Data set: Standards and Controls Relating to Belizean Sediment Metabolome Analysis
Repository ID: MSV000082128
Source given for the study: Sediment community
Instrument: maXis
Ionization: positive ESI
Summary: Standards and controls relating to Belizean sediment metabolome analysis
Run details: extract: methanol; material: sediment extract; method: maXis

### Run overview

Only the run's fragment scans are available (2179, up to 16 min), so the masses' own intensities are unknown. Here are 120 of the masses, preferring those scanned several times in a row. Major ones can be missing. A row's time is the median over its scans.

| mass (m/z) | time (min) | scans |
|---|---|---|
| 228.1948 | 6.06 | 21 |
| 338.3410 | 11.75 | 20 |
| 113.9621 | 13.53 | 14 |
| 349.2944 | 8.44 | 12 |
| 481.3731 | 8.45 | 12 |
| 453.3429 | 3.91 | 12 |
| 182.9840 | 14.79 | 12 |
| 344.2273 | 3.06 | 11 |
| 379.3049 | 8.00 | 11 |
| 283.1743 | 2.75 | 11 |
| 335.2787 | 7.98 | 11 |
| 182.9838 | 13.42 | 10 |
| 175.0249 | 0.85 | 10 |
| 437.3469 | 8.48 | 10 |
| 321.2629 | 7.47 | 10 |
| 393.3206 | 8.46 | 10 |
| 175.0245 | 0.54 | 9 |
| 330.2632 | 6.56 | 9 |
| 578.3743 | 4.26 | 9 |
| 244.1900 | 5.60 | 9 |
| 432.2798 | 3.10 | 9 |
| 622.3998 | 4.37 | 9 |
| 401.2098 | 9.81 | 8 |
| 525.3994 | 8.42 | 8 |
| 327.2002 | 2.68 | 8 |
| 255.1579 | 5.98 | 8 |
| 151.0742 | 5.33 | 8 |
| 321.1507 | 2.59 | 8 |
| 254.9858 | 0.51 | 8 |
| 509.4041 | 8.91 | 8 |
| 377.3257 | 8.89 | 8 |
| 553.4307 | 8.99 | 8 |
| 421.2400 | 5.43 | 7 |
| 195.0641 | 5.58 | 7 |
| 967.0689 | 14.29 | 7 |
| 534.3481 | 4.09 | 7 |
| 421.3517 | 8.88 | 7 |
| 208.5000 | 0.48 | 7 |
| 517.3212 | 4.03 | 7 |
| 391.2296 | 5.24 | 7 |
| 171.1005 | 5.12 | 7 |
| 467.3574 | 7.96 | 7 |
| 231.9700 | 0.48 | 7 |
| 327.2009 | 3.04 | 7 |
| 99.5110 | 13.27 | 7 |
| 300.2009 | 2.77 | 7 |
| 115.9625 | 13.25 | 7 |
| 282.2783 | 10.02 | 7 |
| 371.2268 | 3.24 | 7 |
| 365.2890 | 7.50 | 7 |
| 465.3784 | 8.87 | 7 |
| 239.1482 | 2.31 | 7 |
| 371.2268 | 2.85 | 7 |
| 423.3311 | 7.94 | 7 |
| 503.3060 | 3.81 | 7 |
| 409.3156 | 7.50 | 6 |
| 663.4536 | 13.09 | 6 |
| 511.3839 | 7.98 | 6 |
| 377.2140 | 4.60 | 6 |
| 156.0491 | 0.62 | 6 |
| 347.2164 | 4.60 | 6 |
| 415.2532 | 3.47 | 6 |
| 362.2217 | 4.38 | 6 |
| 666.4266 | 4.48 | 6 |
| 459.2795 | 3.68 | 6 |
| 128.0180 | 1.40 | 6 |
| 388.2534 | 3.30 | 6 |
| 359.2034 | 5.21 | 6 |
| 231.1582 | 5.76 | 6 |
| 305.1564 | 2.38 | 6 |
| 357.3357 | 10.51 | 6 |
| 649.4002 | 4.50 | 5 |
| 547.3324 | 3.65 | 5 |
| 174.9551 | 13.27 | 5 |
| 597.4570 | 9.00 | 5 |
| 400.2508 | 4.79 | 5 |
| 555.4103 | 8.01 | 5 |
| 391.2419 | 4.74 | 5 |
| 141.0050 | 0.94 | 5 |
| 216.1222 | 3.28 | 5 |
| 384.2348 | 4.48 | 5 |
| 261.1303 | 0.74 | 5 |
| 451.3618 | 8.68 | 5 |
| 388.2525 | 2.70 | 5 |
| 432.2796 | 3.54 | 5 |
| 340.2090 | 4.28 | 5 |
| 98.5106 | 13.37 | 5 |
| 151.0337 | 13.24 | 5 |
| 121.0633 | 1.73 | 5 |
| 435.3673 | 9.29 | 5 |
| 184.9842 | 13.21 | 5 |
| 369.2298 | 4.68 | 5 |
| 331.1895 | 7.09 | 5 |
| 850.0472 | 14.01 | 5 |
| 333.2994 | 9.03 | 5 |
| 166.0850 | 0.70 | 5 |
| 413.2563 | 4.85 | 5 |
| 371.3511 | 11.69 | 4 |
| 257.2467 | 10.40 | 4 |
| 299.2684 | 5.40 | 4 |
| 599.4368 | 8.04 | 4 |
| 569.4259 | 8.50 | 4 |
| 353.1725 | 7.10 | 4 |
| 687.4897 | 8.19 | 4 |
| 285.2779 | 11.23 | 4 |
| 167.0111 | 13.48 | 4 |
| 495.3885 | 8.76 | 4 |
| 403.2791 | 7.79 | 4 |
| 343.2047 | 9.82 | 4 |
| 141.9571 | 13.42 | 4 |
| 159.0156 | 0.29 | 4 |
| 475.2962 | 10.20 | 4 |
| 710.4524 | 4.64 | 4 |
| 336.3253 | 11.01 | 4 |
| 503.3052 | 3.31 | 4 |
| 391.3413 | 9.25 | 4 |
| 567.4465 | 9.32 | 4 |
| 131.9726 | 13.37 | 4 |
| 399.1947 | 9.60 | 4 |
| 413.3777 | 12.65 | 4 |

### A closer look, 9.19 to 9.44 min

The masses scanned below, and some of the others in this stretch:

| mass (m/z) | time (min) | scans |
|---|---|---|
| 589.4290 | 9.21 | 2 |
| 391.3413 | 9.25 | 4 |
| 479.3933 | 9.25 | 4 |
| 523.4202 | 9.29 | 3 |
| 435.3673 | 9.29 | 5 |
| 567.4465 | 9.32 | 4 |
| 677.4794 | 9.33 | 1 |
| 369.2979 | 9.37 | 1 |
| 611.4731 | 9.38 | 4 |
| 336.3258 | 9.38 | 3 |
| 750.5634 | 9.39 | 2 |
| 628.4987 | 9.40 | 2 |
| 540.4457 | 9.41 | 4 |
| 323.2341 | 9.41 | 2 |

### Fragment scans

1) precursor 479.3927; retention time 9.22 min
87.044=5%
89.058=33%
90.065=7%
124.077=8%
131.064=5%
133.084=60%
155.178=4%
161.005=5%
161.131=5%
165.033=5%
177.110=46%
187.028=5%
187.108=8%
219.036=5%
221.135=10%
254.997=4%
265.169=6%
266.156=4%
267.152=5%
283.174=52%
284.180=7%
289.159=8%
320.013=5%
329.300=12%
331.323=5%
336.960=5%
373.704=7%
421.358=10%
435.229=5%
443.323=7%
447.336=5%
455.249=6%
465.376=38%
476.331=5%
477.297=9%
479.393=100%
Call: Ion formula probably C26H55O7+. (p = 0.58).
Annotated peaks: 479.393: precursor; 465.376: C25H53O7+ loss of CH2; 283.174: C12H27O7+; 161.131: C12H17+; 155.178: C11H23+; 87.044: C4H7O2+
Structure candidates for C26H54O7 [M+H]+, most likely first: 3,6,9,12,15,18-Hexaoxadotriacontan-1-ol, CCCCCCCCCCCCCCOCCOCCOCCOCCOCCOCCO (38%); something else (62%)

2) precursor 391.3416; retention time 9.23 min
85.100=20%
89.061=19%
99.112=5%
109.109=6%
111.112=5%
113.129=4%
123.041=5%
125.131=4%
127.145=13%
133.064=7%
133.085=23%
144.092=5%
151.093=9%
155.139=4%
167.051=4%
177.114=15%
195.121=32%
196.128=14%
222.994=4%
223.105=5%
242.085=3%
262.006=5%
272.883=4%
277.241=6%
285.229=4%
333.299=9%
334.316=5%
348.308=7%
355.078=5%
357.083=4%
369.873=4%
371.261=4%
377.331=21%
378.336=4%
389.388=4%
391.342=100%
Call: Small ions: 125.131 C9H17+, 85.100 C6H13+. No formula scored well. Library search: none.

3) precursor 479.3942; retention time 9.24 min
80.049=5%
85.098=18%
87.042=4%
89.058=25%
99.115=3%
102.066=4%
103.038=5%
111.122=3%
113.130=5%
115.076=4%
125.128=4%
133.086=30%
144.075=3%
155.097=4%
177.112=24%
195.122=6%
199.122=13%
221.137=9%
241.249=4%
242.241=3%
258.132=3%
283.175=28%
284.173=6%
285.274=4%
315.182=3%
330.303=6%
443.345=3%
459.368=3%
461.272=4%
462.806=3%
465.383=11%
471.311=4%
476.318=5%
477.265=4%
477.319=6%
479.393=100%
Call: Ion formula probably C26H55O7+.

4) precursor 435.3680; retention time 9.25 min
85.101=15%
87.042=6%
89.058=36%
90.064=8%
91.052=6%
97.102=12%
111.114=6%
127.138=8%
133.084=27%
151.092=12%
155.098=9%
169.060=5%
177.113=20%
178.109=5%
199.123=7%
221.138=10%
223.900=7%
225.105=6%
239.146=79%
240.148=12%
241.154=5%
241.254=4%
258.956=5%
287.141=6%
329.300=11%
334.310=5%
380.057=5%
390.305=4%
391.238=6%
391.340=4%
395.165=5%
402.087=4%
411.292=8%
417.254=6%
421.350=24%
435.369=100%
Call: Small ions: 169.060 C7H9N2O3+, 85.101 C6H13+. No formula scored well. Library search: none.

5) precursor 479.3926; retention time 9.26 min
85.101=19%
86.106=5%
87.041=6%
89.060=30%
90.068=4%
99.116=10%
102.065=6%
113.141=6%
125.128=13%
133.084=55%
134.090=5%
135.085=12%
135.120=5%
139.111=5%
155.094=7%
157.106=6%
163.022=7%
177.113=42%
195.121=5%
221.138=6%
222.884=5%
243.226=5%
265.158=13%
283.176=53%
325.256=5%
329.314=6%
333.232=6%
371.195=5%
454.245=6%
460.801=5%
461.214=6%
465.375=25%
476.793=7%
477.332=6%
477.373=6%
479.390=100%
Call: C26H55O7+; most likely C26H54O7 as [M+H]+. No structure assigned.

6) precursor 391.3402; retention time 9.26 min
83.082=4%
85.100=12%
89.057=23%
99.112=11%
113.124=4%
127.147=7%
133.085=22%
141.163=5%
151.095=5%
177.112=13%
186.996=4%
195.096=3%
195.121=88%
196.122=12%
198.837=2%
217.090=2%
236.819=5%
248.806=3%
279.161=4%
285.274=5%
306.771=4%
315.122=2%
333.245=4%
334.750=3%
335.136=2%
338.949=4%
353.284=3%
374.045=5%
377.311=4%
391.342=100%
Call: Small ions: 141.163 C10H21+, 127.147 C9H19+, 85.100 C6H13+. Ranked ion formulas (unconfirmed): C22H47O5+ 0.27. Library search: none.

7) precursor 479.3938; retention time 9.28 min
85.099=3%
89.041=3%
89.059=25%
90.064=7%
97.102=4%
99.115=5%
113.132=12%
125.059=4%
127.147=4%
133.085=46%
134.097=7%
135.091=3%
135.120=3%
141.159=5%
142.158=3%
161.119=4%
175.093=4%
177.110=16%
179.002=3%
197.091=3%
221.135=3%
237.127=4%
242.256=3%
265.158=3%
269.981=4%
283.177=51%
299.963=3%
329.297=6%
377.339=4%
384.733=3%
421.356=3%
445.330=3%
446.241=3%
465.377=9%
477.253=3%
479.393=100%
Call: C26H55O7+; most likely C26H54O7 as [M+H]+. No structure assigned. (p = 0.77).
Annotated peaks: 479.393: precursor; 465.377: C25H53O7+ loss of CH2; 377.339: C25H45O2+; 127.147: C9H19+; 125.059: C7H9O2+; 113.132: C8H17+; 99.115: C7H15+
Structure candidates for C26H54O7 [M+H]+, most likely first: 3,6,9,12,15,18-Hexaoxadotriacontan-1-ol, CCCCCCCCCCCCCCOCCOCCOCCOCCOCCOCCO (38%); CCCCCCCCOCCOCCOCCOCCOCCOCCOCCCCCC (5%); CCCCCCCCCCOCCOCCOCCOCCOCCOCCCCCCO (4%); CCCCCCCOCCOCCOCCOCCOCCOCCOCCCCCCC (4%); something else (49%)

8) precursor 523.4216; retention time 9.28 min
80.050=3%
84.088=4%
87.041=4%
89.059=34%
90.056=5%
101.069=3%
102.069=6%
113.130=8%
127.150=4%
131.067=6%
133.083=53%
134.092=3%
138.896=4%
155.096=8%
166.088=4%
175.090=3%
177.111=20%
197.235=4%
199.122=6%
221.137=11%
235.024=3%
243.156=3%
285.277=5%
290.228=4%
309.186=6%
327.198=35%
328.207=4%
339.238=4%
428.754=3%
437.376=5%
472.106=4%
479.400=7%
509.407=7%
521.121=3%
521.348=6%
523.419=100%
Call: Ion formula probably C28H59O8+. A better scan would help confirm this.

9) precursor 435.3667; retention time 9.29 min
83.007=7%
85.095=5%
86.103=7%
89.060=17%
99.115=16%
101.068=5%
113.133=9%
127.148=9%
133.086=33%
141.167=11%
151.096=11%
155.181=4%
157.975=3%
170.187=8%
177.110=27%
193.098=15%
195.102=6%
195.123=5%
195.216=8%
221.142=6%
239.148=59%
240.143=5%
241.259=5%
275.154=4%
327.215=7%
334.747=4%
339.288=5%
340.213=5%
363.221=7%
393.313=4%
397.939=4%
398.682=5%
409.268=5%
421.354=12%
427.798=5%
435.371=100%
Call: Small ions: 127.148 C9H19+, 99.115 C7H15+. No formula scored well. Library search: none.

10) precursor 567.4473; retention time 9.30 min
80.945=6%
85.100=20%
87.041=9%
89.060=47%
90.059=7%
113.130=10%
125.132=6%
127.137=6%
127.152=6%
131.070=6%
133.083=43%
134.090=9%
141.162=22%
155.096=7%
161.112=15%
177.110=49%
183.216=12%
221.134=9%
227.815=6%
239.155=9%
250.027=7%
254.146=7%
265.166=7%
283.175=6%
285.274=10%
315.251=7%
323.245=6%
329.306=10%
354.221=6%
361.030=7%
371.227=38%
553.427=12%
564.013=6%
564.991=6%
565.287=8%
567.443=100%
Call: Ion formula probably C30H63O9+. A better scan would help confirm this.

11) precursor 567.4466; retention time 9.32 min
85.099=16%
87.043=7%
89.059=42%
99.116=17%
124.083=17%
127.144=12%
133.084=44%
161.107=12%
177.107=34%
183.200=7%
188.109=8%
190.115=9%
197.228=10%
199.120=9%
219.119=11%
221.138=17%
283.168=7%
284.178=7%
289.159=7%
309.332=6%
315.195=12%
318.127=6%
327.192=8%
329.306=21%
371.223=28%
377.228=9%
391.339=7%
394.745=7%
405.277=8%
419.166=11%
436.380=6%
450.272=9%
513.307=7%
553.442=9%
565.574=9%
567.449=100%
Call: Small ions: 161.107 C10H13N2+, 99.116 C7H15+, 89.059 C4H9O2+, 87.043 C4H7O2+. Often a marker: 89.059 (polyethylene glycol unit); isomers are possible. No formula scored well. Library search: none.

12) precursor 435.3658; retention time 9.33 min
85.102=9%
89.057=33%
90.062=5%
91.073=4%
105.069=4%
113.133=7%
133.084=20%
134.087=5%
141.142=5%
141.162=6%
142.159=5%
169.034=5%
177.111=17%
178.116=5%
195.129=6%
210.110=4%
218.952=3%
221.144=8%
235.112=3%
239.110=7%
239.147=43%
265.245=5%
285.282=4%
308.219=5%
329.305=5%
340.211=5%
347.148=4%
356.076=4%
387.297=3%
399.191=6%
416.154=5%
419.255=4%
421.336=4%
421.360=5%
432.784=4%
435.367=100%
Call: C24H51O6+; most likely C24H50O6 as [M+H]+. No structure assigned.

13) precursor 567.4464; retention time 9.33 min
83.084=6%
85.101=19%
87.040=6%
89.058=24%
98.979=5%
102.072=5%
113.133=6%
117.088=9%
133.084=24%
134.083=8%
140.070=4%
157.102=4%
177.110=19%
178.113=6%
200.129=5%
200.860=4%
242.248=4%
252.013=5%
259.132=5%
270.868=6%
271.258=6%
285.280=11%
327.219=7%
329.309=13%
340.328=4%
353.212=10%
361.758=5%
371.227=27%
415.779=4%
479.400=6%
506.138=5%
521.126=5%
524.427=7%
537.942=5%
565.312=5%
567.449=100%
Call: Small ions: 140.070 C7H10NO2+, 85.101 C6H13+. No formula scored well. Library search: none.

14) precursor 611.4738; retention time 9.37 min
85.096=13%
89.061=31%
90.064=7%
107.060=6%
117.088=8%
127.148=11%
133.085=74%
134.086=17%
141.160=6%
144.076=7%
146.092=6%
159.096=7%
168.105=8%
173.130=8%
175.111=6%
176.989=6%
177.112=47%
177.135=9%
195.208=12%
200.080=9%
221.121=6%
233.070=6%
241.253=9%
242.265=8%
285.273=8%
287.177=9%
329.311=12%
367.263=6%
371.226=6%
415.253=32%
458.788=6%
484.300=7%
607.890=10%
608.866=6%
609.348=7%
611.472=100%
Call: Ion formula probably C32H67O10+. Another ion of the same compound would help confirm this.

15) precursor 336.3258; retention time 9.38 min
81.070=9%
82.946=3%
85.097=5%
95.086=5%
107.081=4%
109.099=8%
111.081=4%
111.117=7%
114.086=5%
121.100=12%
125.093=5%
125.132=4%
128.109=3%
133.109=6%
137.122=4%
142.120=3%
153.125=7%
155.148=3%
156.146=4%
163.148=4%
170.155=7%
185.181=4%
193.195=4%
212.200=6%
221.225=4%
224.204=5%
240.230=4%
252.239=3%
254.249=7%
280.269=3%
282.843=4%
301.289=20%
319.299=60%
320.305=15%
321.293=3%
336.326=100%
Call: Small ions: 125.132 C9H17+, 121.100 C9H13+, 111.117 C8H15+, 107.081 C3H11N2O2+. No formula scored well. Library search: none.

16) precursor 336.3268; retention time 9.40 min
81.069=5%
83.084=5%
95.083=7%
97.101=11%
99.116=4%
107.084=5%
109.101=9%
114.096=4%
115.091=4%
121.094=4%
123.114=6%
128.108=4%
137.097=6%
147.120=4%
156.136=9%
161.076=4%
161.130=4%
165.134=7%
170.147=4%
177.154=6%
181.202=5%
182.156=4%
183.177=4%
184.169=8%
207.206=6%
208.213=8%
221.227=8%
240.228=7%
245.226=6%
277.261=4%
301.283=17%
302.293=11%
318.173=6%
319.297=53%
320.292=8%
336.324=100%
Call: Composition C22H42NO+; not identified further. A better scan would help confirm this.

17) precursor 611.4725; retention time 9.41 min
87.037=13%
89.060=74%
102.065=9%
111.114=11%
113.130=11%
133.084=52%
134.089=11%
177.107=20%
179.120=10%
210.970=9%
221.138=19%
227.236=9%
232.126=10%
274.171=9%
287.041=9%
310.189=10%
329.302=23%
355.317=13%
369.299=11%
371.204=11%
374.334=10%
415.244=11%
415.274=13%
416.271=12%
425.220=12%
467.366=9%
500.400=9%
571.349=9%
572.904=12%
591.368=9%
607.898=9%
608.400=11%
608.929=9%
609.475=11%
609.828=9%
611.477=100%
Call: Small ions: 102.065 C3H8N3O+, 89.060 C4H9O2+. Often a marker: 89.060 (polyethylene glycol unit); isomers are possible. No formula scored well. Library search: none.

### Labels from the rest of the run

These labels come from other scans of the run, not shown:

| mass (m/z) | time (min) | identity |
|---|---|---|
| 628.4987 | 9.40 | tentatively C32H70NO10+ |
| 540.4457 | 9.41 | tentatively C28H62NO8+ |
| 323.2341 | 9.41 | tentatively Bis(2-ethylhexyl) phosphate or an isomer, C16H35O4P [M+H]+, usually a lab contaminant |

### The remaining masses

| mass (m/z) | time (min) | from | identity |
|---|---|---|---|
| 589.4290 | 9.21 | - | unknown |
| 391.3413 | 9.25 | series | probably an ethoxylated polymer, one of a series with steps of C2H4O |
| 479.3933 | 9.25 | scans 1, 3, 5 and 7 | probably C26H54O7 [M+H]+, in a PEG-type series, so probably a contaminant |
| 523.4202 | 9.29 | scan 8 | tentatively C28H59O8+, in a PEG-type series, so probably a contaminant |
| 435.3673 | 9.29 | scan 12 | probably C24H50O6 [M+H]+, in a PEG-type series, so probably a contaminant |
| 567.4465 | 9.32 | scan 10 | tentatively C30H63O9+, in a PEG-type series, so probably a contaminant |
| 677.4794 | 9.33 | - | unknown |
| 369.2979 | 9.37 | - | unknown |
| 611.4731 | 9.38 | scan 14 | tentatively C32H67O10+, in a PEG-type series, so probably a contaminant |
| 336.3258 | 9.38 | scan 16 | probably C22H42NO+ |
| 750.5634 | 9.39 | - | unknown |